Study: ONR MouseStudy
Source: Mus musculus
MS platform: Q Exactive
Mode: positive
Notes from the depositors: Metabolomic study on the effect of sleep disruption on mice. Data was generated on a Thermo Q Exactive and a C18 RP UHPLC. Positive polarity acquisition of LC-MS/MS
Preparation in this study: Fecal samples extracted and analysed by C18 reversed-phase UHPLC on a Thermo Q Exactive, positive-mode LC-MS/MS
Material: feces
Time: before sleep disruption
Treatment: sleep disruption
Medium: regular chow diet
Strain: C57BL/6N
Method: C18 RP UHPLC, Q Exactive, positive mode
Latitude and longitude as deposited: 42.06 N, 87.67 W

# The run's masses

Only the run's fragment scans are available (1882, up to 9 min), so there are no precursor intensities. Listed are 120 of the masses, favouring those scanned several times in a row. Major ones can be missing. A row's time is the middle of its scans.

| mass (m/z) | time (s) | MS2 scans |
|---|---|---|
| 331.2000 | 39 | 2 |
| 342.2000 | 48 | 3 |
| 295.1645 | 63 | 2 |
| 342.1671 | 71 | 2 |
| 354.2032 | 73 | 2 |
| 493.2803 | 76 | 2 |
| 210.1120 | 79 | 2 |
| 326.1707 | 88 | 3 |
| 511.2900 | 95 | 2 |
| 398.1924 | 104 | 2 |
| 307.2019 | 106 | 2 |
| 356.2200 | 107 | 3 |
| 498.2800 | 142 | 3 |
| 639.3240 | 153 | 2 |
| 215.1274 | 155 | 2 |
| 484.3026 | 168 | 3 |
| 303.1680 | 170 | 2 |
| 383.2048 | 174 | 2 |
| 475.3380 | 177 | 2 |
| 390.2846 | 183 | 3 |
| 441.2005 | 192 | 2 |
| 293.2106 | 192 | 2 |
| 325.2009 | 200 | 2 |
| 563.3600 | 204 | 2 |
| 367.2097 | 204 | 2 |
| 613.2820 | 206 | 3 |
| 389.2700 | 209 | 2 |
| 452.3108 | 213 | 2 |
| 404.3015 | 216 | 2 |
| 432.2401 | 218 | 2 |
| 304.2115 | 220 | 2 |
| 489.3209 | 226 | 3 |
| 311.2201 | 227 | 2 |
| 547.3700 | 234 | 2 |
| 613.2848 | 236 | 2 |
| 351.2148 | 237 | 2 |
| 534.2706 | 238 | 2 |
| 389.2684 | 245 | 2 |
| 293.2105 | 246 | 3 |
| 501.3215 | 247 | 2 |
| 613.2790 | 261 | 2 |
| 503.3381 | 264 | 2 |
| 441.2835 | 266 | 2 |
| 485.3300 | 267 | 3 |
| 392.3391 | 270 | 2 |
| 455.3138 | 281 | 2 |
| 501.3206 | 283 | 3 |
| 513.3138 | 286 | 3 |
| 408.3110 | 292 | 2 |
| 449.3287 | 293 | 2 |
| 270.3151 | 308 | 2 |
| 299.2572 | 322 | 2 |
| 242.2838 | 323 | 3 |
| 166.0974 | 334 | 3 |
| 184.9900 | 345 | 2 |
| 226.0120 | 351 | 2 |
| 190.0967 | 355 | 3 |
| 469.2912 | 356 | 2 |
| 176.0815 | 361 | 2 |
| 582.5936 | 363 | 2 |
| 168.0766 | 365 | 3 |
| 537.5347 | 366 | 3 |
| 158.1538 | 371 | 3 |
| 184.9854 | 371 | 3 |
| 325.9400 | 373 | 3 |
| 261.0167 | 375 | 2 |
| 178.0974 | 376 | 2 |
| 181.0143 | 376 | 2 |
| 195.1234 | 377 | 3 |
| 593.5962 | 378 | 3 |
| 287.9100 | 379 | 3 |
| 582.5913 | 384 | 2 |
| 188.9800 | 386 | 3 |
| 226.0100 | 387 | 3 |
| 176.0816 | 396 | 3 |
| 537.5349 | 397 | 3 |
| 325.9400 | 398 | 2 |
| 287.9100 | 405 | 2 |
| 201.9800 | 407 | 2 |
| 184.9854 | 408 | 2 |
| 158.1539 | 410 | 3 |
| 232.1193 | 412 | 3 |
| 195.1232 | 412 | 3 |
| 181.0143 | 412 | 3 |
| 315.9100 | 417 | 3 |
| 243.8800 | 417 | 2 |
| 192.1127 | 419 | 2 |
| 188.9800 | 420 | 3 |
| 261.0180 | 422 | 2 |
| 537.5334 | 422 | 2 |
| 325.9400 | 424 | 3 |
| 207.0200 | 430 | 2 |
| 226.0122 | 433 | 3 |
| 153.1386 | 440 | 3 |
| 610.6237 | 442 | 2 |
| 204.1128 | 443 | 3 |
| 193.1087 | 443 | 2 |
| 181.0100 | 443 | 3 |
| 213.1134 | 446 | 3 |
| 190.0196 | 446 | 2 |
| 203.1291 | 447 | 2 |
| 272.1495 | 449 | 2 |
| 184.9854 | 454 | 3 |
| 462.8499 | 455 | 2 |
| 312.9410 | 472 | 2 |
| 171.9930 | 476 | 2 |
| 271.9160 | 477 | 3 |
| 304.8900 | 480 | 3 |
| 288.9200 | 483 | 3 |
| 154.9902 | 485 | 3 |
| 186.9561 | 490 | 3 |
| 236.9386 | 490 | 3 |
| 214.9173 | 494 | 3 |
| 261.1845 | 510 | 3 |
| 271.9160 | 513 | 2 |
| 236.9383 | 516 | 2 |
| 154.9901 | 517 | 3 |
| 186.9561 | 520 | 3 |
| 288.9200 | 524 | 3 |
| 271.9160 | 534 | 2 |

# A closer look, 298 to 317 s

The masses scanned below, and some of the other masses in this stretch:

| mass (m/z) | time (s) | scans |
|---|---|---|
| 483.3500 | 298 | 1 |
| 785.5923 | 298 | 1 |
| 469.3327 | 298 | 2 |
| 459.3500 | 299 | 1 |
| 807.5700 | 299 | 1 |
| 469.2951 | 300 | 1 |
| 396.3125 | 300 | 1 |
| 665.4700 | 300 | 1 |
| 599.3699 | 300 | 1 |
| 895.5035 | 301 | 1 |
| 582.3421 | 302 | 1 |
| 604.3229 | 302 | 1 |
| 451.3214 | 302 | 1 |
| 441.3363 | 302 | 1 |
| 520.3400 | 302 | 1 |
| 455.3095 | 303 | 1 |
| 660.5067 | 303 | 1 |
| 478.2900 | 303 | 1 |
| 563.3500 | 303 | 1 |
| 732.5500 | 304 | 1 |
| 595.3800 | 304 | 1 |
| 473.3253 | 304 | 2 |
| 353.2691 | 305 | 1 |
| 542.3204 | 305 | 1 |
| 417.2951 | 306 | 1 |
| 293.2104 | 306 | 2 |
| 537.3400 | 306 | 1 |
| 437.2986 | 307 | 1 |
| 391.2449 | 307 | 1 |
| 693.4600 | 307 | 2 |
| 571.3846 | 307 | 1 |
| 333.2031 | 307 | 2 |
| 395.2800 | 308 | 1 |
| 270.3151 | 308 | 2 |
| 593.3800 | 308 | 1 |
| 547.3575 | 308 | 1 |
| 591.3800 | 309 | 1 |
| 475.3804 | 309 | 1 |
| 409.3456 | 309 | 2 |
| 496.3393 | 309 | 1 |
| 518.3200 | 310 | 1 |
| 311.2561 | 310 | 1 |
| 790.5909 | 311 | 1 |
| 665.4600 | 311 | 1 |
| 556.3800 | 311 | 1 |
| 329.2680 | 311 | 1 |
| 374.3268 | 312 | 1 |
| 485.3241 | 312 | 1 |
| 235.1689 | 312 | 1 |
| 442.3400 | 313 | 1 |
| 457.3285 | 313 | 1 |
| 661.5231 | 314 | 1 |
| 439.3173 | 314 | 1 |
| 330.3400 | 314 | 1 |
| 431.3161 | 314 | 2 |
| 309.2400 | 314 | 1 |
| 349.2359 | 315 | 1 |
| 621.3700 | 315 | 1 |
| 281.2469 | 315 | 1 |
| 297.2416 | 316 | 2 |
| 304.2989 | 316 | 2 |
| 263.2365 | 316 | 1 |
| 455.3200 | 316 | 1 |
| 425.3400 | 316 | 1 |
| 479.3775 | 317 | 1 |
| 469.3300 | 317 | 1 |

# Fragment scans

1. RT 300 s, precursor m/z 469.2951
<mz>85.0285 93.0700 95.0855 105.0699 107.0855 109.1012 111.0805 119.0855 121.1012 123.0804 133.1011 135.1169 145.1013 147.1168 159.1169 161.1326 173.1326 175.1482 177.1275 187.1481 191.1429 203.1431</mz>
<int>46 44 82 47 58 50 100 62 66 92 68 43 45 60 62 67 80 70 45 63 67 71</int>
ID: Likely formula C29H40O5 ([M+H]+, ion C29H41O5+).
Fragment ions:
- 203.1431: C14H19O+
- 191.1429: C13H19O+
- 187.1481: C14H19+
- 177.1275: C12H17O+
- 175.1482: C13H19+
- 173.1326: C13H17+
- 161.1326: C12H17+
- 159.1169: C12H15+
- 147.1168: C11H15+
- 145.1013: C11H13+
- 135.1169: C10H15+
- 133.1011: C10H13+
- 123.0804: C8H11O+
- 119.0855: C9H11+
- 111.0805: C7H11O+
- 109.1012: C8H13+
- 107.0855: C8H11+
- 105.0699: C8H9+
- 95.0855: C7H11+
- 93.0700: C7H9+
- 85.0285: C4H5O2+

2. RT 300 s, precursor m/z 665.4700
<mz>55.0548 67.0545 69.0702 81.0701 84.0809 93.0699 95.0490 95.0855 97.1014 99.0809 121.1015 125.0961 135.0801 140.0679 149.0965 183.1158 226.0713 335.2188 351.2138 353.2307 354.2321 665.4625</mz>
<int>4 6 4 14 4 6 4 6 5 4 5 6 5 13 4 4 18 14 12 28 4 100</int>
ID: By mass alone: 97.1014 C7H13+, 95.0855 C7H11+, 93.0699 C7H9+, 84.0809 C5H10N+, 81.0701 C6H9+, 69.0702 C5H9+, 67.0545 C5H7+, 55.0548 C4H7+.

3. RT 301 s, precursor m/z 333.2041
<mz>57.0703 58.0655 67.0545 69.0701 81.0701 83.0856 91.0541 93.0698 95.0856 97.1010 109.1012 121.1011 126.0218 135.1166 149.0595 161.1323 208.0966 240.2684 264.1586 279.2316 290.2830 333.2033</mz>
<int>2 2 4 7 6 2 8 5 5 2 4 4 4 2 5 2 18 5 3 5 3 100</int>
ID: Best ion formula, uncertain: C18H30NaO4+.
Fragment ions:
- 333.2033: C18H30NaO4+ precursor
- 161.1323: C12H17+ (loss of C6H13NaO4)
- 149.0595: C9H9O2+
- 135.1166: C10H15+ (loss of C8H15NaO4)
- 109.1012: C8H13+
- 97.1010: C7H13+
- 95.0856: C7H11+
- 93.0698: C7H9+
- 91.0541: C7H7+
- 83.0856: C6H11+
- 81.0701: C6H9+
- 69.0701: C5H9+
- 67.0545: C5H7+
- 57.0703: C4H9+

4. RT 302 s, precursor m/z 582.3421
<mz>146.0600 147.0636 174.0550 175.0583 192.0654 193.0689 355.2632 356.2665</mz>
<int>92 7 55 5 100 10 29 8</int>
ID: Likely formula C34H47NO7 ([M+H]+, ion C34H48NO7+). This scan alone may not settle the call.
Candidates for C34H47NO7 [M+H]+, with the chance of each:
- CC(CCC(=O)O)C1CCC2C3C(O)CC4CC(OC(=O)CC5C(=O)Nc6ccccc65)CCC4(C)C3CC(O)C12C (in silico) (0.15)
- not listed (0.85)
Fragment ions:
- 355.2632: C24H35O2+
- 192.0654: C10H10NO3+
- 174.0550: C10H8NO2+
- 146.0600: C9H8NO+

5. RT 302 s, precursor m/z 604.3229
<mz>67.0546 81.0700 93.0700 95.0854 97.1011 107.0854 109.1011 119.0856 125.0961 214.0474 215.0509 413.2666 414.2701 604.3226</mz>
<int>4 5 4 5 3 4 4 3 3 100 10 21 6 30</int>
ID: Elutes with scan 4, and together they fit one molecule, C34H47NO7, as [M+H]+ there and [M+Na]+ here. So this ion is probably C34H47NNaO7+.
Candidates for C34H47NO7 [M+Na]+, with the chance of each:
- CC(CCC(=O)O)C1CCC2C3C(O)CC4CC(OC(=O)CC5C(=O)Nc6ccccc65)CCC4(C)C3CC(O)C12C (in silico) (0.20)
- not listed (0.80)
Fragment ions:
- 604.3226: C34H47NNaO7+ precursor
- 214.0474: C10H9NNaO3+
- 109.1011: C8H13+
- 107.0854: C8H11+
- 95.0854: C7H11+
- 81.0700: C6H9+

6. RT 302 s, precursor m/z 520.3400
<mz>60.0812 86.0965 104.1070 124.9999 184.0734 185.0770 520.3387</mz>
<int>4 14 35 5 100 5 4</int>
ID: lysophosphatidylcholine; LPC 18:2; C26H50NO7P; [M+H]+.
Fragment ions:
- 520.3387: C26H51NO7P+ precursor
- 184.0734: C5H15NO4P+
- 124.9999: C2H6O4P+
- 104.1070: C5H14NO+
- 86.0965: C5H12N+

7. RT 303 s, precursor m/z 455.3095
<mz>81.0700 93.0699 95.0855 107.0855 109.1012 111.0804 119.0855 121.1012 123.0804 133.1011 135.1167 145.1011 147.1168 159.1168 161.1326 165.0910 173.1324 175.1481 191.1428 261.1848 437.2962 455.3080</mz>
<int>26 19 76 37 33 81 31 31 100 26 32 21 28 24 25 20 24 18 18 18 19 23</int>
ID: By mass alone: 161.1326 C12H17+, 159.1168 C12H15+, 147.1168 C11H15+, 145.1011 C11H13+, 135.1167 C10H15+, 133.1011 C10H13+, 119.0855 C9H11+, 109.1012 C8H13+, 107.0855 C8H11+, 95.0855 C7H11+, 93.0699 C7H9+, 81.0700 C6H9+. Candidate ion formulas, none certain: C24H43N2O6+ 0.39.

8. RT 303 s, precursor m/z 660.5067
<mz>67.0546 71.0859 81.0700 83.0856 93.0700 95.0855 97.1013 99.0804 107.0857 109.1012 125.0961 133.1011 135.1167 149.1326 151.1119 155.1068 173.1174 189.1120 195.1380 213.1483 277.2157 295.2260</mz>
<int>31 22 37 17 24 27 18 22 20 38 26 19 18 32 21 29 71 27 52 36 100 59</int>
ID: Best ion formula, uncertain: C36H70NO9+. Another ion of the same compound would help confirm this.
Fragment ions:
- 295.2260: C18H31O3+
- 277.2157: C18H29O2+
- 213.1483: C12H21O3+
- 195.1380: C12H19O2+
- 189.1120: C9H17O4+
- 173.1174: C9H17O3+
- 155.1068: C9H15O2+
- 151.1119: C10H15O+
- 149.1326: C11H17+
- 135.1167: C10H15+
- 133.1011: C10H13+
- 125.0961: C8H13O+
- 109.1012: C8H13+
- 107.0857: C8H11+
- 99.0804: C6H11O+
- 97.1013: C7H13+
- 95.0855: C7H11+
- 93.0700: C7H9+
- 83.0856: C6H11+
- 81.0700: C6H9+
- 71.0859: C5H11+
- 67.0546: C5H7+

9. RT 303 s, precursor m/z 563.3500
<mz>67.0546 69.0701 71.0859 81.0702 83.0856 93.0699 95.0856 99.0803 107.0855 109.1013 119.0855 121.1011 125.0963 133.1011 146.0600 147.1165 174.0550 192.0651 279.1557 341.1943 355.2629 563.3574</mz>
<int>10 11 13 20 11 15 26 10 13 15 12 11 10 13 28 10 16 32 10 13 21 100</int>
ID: By mass alone: 133.1011 C10H13+, 119.0855 C9H11+, 109.1013 C8H13+, 107.0855 C8H11+, 95.0856 C7H11+, 93.0699 C7H9+, 83.0856 C6H11+, 81.0702 C6H9+, 71.0859 C5H11+, 69.0701 C5H9+, 67.0546 C5H7+.

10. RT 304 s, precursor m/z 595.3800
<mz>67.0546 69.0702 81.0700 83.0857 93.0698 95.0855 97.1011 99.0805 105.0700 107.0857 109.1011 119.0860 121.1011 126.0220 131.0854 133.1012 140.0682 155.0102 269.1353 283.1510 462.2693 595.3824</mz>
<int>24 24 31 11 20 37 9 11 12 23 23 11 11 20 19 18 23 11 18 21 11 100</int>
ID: By mass alone: 133.1012 C10H13+, 131.0854 C10H11+, 119.0860 C9H11+, 109.1011 C8H13+, 107.0857 C8H11+, 105.0700 C8H9+, 97.1011 C7H13+, 95.0855 C7H11+, 93.0698 C7H9+, 83.0857 C6H11+, 81.0700 C6H9+, 69.0702 C5H9+, 67.0546 C5H7+.

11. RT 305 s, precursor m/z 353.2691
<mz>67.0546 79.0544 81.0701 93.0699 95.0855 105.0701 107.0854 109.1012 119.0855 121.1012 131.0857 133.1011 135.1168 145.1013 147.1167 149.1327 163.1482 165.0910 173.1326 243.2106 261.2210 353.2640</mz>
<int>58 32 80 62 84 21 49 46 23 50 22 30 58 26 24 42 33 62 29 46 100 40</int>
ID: Tentatively the lipid MG 18:3 (C21H36O4, [M+H]+).
Fragment ions:
- 261.2210: C18H29O+ (loss of C3H8O3)
- 243.2106: C18H27+
- 173.1326: C13H17+
- 165.0910: C10H13O2+ (loss of C11H24O2)
- 163.1482: C12H19+ (loss of C9H18O4)
- 149.1327: C11H17+
- 147.1167: C11H15+
- 145.1013: C11H13+
- 135.1168: C10H15+
- 133.1011: C10H13+
- 131.0857: C10H11+
- 119.0855: C9H11+
- 109.1012: C8H13+
- 107.0854: C8H11+
- 105.0701: C8H9+
- 95.0855: C7H11+
- 93.0699: C7H9+
- 81.0701: C6H9+
- 79.0544: C6H7+
- 67.0546: C5H7+

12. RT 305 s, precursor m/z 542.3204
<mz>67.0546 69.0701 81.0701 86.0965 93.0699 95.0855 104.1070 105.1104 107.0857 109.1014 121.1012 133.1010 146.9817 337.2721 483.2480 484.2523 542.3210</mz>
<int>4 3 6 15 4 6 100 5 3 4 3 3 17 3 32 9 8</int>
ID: Appears at about the same time as scan 6, and together they fit one molecule, C26H50NO7P, as [M+H]+ there and [M+Na]+ here. That would make the ion C26H50NNaO7P+.
Fragment ions:
- 542.3210: C26H50NNaO7P+ precursor
- 483.2480: C23H41NaO7P+ (loss of C3H9N)
- 146.9817: C2H5NaO4P+
- 109.1014: C8H13+
- 104.1070: C5H14NO+
- 95.0855: C7H11+
- 93.0699: C7H9+
- 86.0965: C5H12N+
- 81.0701: C6H9+
- 67.0546: C5H7+

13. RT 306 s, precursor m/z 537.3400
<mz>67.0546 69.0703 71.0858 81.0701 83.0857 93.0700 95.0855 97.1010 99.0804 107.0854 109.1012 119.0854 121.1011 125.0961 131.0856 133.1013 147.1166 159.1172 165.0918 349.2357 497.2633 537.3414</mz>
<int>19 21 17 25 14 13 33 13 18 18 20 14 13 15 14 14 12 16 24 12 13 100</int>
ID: Likely formula C28H50O8 ([M+Na]+, ion C28H50NaO8+). Another ion of the same compound would help confirm this.
Fragment ions:
- 537.3414: C28H50NaO8+ precursor
- 165.0918: C10H13O2+
- 159.1172: C12H15+
- 147.1166: C11H15+
- 133.1013: C10H13+
- 131.0856: C10H11+
- 125.0961: C8H13O+
- 119.0854: C9H11+
- 109.1012: C8H13+
- 107.0854: C8H11+
- 99.0804: C6H11O+
- 97.1010: C7H13+
- 95.0855: C7H11+
- 93.0700: C7H9+
- 83.0857: C6H11+
- 81.0701: C6H9+
- 71.0858: C5H11+
- 69.0703: C5H9+
- 67.0546: C5H7+

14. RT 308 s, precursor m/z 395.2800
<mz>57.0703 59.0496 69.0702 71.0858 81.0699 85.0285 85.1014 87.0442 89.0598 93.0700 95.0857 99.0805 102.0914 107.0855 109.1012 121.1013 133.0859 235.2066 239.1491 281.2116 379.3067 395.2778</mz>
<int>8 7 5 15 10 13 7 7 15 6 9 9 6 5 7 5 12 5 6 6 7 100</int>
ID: By mass alone: 109.1012 C8H13+, 107.0855 C8H11+, 95.0857 C7H11+, 93.0700 C7H9+, 89.0598 C4H9O2+, 87.0442 C4H7O2+, 85.1014 C6H13+, 85.0285 C4H5O2+, 81.0699 C6H9+, 71.0858 C5H11+, 69.0702 C5H9+, 59.0496 C3H7O+, 57.0703 C4H9+. Commonly read as 89.0598 (polyethylene glycol unit), though other structures fit.

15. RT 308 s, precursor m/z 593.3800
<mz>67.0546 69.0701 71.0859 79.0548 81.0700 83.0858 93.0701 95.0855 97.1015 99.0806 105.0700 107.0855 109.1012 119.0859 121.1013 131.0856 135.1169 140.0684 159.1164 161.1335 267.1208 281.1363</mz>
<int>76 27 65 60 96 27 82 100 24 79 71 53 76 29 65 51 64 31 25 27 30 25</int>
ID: By mass alone: 161.1335 C12H17+, 135.1169 C10H15+, 131.0856 C10H11+, 119.0859 C9H11+, 109.1012 C8H13+, 107.0855 C8H11+, 105.0700 C8H9+, 97.1015 C7H13+, 95.0855 C7H11+, 93.0701 C7H9+, 83.0858 C6H11+, 81.0700 C6H9+, 79.0548 C6H7+, 71.0859 C5H11+, 69.0701 C5H9+, 67.0546 C5H7+. Candidate ion formulas, none certain: C32H53N2O8+ 0.37.

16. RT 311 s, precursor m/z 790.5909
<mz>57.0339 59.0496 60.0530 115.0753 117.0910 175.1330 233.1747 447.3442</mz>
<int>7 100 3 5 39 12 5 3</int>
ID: [M+NH4]+ of C39H80O14, probably CC(O)COC(C)COC(C)COC(C)COC(C)COC(C)COC(C)COC(C)COC(C)COC(C)COC(C)COC(C)COC(C)CO.
Candidates for C39H80O14 [M+NH4]+, with the chance of each:
- CC(O)COC(C)COC(C)COC(C)COC(C)COC(C)COC(C)COC(C)COC(C)COC(C)COC(C)COC(C)COC(C)CO (0.77)
- not listed (0.23)
Fragment ions:
- 233.1747: C12H25O4+
- 175.1330: C9H19O3+
- 117.0910: C6H13O2+
- 115.0753: C6H11O2+
- 59.0496: C3H7O+
- 57.0339: C3H5O+

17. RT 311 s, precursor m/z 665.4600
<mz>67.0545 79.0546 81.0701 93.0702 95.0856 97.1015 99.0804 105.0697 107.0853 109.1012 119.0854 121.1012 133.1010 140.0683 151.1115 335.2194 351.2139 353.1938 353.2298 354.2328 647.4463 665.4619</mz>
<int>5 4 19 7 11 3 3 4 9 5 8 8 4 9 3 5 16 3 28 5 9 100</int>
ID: Best ion formula, uncertain: C36H66NaO9+.
Fragment ions:
- 665.4619: C36H66NaO9+ precursor
- 647.4463: C36H64NaO8+ (loss of H2O)
- 151.1115: C10H15O+
- 133.1010: C10H13+
- 119.0854: C9H11+
- 109.1012: C8H13+
- 107.0853: C8H11+
- 105.0697: C8H9+
- 99.0804: C6H11O+
- 97.1015: C7H13+
- 95.0856: C7H11+
- 93.0702: C7H9+
- 81.0701: C6H9+
- 79.0546: C6H7+
- 67.0545: C5H7+

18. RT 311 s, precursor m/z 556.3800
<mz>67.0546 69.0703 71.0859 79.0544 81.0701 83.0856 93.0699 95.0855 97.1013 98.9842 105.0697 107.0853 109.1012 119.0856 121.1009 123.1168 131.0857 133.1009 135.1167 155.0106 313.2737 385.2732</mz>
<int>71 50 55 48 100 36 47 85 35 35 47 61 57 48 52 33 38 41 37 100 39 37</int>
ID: Likely formula C30H50O8 ([M+NH4]+, ion C30H54NO8+).
Candidates for C30H50O8 [M+NH4]+, with the chance of each:
- CCC(O)C(C)C1OC1CC(C)C=CC=C(C)C1OC(=O)CC(O)CCC(C)(O)C(OC(C)=O)CCC1C (0.09)
- 5-O-mycarosyltylactone, CCC1CC(C)C(=O)C=CC(C)=CC(C)C(CC)OC(=O)CC(O)C(C)C1OC1CC(C)(O)C(O)C(C)O1 (0.04)
- not listed (0.87)
Fragment ions:
- 313.2737: C19H37O3+
- 135.1167: C10H15+
- 133.1009: C10H13+
- 131.0857: C10H11+
- 123.1168: C9H15+
- 119.0856: C9H11+
- 109.1012: C8H13+
- 107.0853: C8H11+
- 105.0697: C8H9+
- 97.1013: C7H13+
- 95.0855: C7H11+
- 93.0699: C7H9+
- 83.0856: C6H11+
- 81.0701: C6H9+
- 79.0544: C6H7+
- 71.0859: C5H11+
- 69.0703: C5H9+
- 67.0546: C5H7+

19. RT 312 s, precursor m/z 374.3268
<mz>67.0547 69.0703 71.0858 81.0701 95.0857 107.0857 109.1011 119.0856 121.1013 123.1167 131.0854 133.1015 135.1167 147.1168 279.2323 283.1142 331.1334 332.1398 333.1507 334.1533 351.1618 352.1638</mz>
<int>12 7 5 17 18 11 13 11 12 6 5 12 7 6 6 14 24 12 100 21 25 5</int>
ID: By mass alone: 147.1168 C11H15+, 135.1167 C10H15+, 133.1015 C10H13+, 131.0854 C10H11+, 123.1167 C9H15+, 119.0856 C9H11+, 109.1011 C8H13+, 107.0857 C8H11+, 95.0857 C7H11+, 81.0701 C6H9+, 71.0858 C5H11+, 69.0703 C5H9+, 67.0547 C5H7+.

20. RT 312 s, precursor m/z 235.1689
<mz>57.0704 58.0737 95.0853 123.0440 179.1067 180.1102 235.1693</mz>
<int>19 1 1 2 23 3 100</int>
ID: [M+H]+ of C15H22O2, probably 3,5-Ditert-butyl-4-hydroxybenzaldehyde, CC(C)(C)c1cc(C=O)cc(C(C)(C)C)c1O.
Candidates for C15H22O2 [M+H]+, with the chance of each:
- 3,5-Ditert-butyl-4-hydroxybenzaldehyde, CC(C)(C)c1cc(C=O)cc(C(C)(C)C)c1O (0.88)
- 3,5-Di-tert-butylsalicylaldehyde, CC(C)(C)c1cc(C=O)c(O)c(C(C)(C)C)c1 (0.06)
- not listed (0.06)
Fragment ions:
- 235.1693: C15H23O2+ precursor
- 179.1067: C11H15O2+ (loss of C4H8)
- 123.0440: C7H7O2+ (loss of C8H16)
- 57.0704: C4H9+ (loss of C11H14O2)

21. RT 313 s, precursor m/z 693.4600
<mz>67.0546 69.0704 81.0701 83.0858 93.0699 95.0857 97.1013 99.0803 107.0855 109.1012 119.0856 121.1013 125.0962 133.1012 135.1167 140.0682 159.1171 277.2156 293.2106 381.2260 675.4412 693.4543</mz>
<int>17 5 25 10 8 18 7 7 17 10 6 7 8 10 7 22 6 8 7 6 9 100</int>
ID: By mass alone: 159.1171 C12H15+, 135.1167 C10H15+, 133.1012 C10H13+, 119.0856 C9H11+, 109.1012 C8H13+, 107.0855 C8H11+, 97.1013 C7H13+, 95.0857 C7H11+, 93.0699 C7H9+, 83.0858 C6H11+, 81.0701 C6H9+, 69.0704 C5H9+, 67.0546 C5H7+.

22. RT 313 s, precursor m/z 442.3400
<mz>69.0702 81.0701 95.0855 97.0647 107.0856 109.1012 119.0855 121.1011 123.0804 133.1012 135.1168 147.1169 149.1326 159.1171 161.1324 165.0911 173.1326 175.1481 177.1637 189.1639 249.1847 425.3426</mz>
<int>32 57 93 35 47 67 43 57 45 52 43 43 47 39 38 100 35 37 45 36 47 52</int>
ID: Best ion formula, uncertain: C29H45O3+. The selected precursor is its M+1 isotope peak.

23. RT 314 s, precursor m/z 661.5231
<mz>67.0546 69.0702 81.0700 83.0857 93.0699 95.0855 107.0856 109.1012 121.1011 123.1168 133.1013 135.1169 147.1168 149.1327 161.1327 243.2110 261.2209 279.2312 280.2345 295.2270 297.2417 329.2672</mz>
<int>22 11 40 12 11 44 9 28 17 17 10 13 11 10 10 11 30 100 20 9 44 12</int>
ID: Candidate ion formulas, none certain: C37H73O9+ 0.52. If right, neutral C37H72O9, [M+H]+. Assuming C37H73O9+: peaks explained: 329.2672 C19H37O4+, 297.2417 C18H33O3+, 295.2270 C18H31O3+, 279.2312 C18H31O2+, 261.2209 C18H29O+, 243.2110 C18H27+, 161.1327 C12H17+, 149.1327 C11H17+, 147.1168 C11H15+, 135.1169 C10H15+, 133.1013 C10H13+, 123.1168 C9H15+, 109.1012 C8H13+, 107.0856 C8H11+, 95.0855 C7H11+, 93.0699 C7H9+, 83.0857 C6H11+, 81.0700 C6H9+, 69.0702 C5H9+, 67.0546 C5H7+.

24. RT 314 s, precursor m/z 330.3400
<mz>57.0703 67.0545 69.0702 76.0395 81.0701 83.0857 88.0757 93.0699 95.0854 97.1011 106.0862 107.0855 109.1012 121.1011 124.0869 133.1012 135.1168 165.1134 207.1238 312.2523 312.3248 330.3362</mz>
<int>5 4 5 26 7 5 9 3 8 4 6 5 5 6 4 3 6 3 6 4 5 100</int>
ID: Best ion formula, uncertain: C20H44NO2+.
Fragment ions:
- 330.3362: C20H44NO2+ precursor
- 312.3248: C20H42NO+ (loss of H2O)
- 135.1168: C10H15+
- 109.1012: C8H13+
- 107.0855: C8H11+
- 106.0862: C4H12NO2+
- 97.1011: C7H13+
- 95.0854: C7H11+
- 93.0699: C7H9+
- 88.0757: C4H10NO+
- 83.0857: C6H11+
- 81.0701: C6H9+
- 76.0395: C2H6NO2+
- 69.0702: C5H9+
- 67.0545: C5H7+
- 57.0703: C4H9+

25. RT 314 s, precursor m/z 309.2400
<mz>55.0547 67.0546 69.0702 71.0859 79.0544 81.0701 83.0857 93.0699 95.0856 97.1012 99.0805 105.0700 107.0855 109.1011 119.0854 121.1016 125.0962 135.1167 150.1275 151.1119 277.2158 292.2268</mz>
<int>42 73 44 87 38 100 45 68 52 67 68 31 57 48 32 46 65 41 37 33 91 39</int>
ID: Tentatively the lipid FA 18:3;O methyl ester (C19H32O3, [M+H]+).
Fragment ions:
- 277.2158: C18H29O2+ (loss of CH4O)
- 151.1119: C10H15O+ (loss of C9H18O2)
- 135.1167: C10H15+ (loss of C9H18O3)
- 125.0962: C8H13O+ (loss of C11H20O2)
- 119.0854: C9H11+ (loss of C10H22O3)
- 109.1011: C8H13+
- 107.0855: C8H11+
- 105.0700: C8H9+
- 99.0805: C6H11O+
- 97.1012: C7H13+
- 95.0856: C7H11+
- 93.0699: C7H9+
- 83.0857: C6H11+
- 81.0701: C6H9+
- 79.0544: C6H7+
- 71.0859: C5H11+
- 69.0702: C5H9+
- 67.0546: C5H7+
- 55.0547: C4H7+

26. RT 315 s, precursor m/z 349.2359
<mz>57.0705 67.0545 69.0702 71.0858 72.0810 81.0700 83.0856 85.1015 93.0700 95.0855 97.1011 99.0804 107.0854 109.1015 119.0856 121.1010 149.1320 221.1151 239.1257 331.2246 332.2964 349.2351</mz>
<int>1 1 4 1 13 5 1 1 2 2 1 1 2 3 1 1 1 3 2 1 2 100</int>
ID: Best ion formula, uncertain: C19H34NaO4+. This scan alone may not settle the call.
Fragment ions:
- 349.2351: C19H34NaO4+ precursor
- 331.2246: C19H32NaO3+ (loss of H2O)
- 239.1257: C11H20NaO4+ (loss of C8H14)
- 221.1151: C11H18NaO3+ (loss of C8H16O)
- 149.1320: C11H17+
- 119.0856: C9H11+
- 109.1015: C8H13+
- 107.0854: C8H11+
- 99.0804: C6H11O+
- 97.1011: C7H13+
- 95.0855: C7H11+
- 93.0700: C7H9+
- 85.1015: C6H13+
- 83.0856: C6H11+
- 81.0700: C6H9+
- 71.0858: C5H11+
- 69.0702: C5H9+
- 67.0545: C5H7+
- 57.0705: C4H9+

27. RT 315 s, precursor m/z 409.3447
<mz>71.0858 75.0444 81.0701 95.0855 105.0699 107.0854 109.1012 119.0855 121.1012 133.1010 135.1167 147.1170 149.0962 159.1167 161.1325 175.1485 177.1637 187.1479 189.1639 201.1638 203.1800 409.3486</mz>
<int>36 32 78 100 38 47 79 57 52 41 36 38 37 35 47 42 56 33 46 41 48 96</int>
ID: Ion formula C29H45O+; adduct and structure open. This scan alone may not settle the call.
Fragment ions:
- 409.3486: C29H45O+ precursor
- 203.1800: C15H23+
- 201.1638: C15H21+
- 189.1639: C14H21+
- 187.1479: C14H19+
- 177.1637: C13H21+
- 175.1485: C13H19+
- 161.1325: C12H17+
- 159.1167: C12H15+
- 149.0962: C10H13O+
- 147.1170: C11H15+
- 135.1167: C10H15+
- 133.1010: C10H13+
- 119.0855: C9H11+
- 109.1012: C8H13+
- 107.0854: C8H11+
- 105.0699: C8H9+
- 95.0855: C7H11+
- 81.0701: C6H9+
- 71.0858: C5H11+

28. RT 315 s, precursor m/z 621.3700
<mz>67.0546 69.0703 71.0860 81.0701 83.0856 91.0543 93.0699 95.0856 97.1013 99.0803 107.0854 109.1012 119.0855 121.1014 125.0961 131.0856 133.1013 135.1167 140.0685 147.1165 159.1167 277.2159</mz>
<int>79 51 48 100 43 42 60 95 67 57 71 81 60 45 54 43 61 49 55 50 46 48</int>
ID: Best ion formula, uncertain: C36H54NaO7+. Another ion of the same compound would help confirm this.
Fragment ions:
- 159.1167: C12H15+
- 147.1165: C11H15+
- 135.1167: C10H15+
- 133.1013: C10H13+
- 131.0856: C10H11+
- 125.0961: C8H13O+
- 119.0855: C9H11+
- 109.1012: C8H13+
- 107.0854: C8H11+
- 99.0803: C6H11O+
- 97.1013: C7H13+
- 95.0856: C7H11+
- 93.0699: C7H9+
- 91.0543: C7H7+
- 83.0856: C6H11+
- 81.0701: C6H9+
- 71.0860: C5H11+
- 69.0703: C5H9+
- 67.0546: C5H7+

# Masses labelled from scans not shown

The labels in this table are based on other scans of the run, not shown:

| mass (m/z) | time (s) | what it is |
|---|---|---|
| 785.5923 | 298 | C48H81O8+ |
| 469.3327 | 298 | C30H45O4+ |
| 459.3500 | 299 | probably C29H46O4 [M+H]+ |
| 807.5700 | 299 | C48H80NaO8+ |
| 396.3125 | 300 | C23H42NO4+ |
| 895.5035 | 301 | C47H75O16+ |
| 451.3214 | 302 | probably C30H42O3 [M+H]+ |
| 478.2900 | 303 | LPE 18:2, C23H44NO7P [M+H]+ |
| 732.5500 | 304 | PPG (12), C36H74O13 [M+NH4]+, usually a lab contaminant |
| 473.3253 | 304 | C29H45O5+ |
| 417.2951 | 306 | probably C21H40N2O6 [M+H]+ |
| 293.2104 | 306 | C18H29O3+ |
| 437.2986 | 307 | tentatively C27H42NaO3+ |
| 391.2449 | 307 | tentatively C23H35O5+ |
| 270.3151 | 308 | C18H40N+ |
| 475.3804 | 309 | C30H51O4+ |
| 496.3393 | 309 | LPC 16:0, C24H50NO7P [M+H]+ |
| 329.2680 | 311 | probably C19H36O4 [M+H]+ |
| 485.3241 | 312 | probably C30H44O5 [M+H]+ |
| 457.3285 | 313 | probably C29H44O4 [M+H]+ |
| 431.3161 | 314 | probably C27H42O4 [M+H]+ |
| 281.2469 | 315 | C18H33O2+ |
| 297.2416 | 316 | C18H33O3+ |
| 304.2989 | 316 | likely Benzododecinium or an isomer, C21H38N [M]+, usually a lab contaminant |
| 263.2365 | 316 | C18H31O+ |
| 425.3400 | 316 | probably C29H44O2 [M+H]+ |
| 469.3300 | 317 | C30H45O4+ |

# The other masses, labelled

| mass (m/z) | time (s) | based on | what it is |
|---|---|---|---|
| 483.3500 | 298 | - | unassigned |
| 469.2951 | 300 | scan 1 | probably C29H40O5 [M+H]+ |
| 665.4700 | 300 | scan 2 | unassigned |
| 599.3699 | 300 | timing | probably [M+NH4]+ of the molecule that gives 582.3421 (C34H47NO7) |
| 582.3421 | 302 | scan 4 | probably C34H47NO7 [M+H]+ |
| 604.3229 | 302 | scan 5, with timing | probably [M+Na]+ of the molecule that gives 582.3421 (C34H47NO7) |
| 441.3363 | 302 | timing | probably [M+H-H2O]+ of the molecule that gives 459.3500 (C29H46O4) |
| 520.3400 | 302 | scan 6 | LPC 18:2, C26H50NO7P [M+H]+ |
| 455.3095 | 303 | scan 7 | unassigned |
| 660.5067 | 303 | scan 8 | tentatively C36H70NO9+ |
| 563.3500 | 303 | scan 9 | unassigned |
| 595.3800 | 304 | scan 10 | unassigned |
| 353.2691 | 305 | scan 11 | tentatively MG 18:3, C21H36O4 [M+H]+ |
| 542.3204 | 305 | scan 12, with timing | probably [M+Na]+ of the molecule that gives 520.3400 (LPC 18:2) |
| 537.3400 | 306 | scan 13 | probably C28H50O8 [M+Na]+ |
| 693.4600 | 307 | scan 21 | unassigned |
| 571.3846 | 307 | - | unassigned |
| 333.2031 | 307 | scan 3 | tentatively C18H30NaO4+ |
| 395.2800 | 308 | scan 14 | unassigned |
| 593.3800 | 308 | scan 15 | unassigned |
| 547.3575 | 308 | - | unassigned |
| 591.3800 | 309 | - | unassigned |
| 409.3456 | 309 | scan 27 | probably C29H45O+ |
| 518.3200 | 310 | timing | probably [M+Na]+ of the molecule that gives 496.3393 (LPC 16:0) |
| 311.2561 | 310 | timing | probably [M+H-H2O]+ of the molecule that gives 329.2680 (C19H36O4) |
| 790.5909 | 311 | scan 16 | likely CC(O)COC(C)COC(C)COC(C)COC(C)COC(C)COC(C)COC(C)COC(C)COC(C)COC(C)COC(C)COC(C)CO, C39H80O14 [M+NH4]+, usually a lab contaminant |
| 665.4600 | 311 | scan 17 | tentatively C36H66NaO9+ |
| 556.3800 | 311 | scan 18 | probably C30H50O8 [M+NH4]+ |
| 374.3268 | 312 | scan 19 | unassigned |
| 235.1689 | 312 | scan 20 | likely 3,5-Ditert-butyl-4-hydroxybenzaldehyde, C15H22O2 [M+H]+, usually a lab contaminant |
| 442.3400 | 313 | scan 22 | perhaps an isotope peak of C29H45O3+ |
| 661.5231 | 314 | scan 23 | unassigned |
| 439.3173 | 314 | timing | probably [M+H-H2O]+ of the molecule that gives 457.3285 (C29H44O4) |
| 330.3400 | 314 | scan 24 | tentatively C20H44NO2+ |
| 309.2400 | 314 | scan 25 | tentatively FA 18:3;O methyl ester, C19H32O3 [M+H]+ |
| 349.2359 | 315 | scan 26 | tentatively C19H34NaO4+ |
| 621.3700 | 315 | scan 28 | tentatively C36H54NaO7+ |
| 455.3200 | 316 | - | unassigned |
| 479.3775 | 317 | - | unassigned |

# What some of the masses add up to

- At 299 s, 2 masses probably come from one molecule, C29H46O4: 459.3500 [M+H]+ and 441.3363 [M+H-H2O]+.
- At 302 s, 3 masses probably come from one molecule, C34H47NO7: 582.3421 [M+H]+, 604.3229 [M+Na]+ and 599.3699 [M+NH4]+.
- At 302 s, 2 masses probably come from one molecule, LPC 18:2 (C26H50NO7P): 520.3400 [M+H]+ and 542.3204 [M+Na]+.
- At 309 s, 2 masses probably come from one molecule, LPC 16:0 (C24H50NO7P): 496.3393 [M+H]+ and 518.3200 [M+Na]+.
- At 311 s, 2 masses probably come from one molecule, C19H36O4: 329.2680 [M+H]+ and 311.2561 [M+H-H2O]+.
- At 313 s, 2 masses probably come from one molecule, C29H44O4: 457.3285 [M+H]+ and 439.3173 [M+H-H2O]+.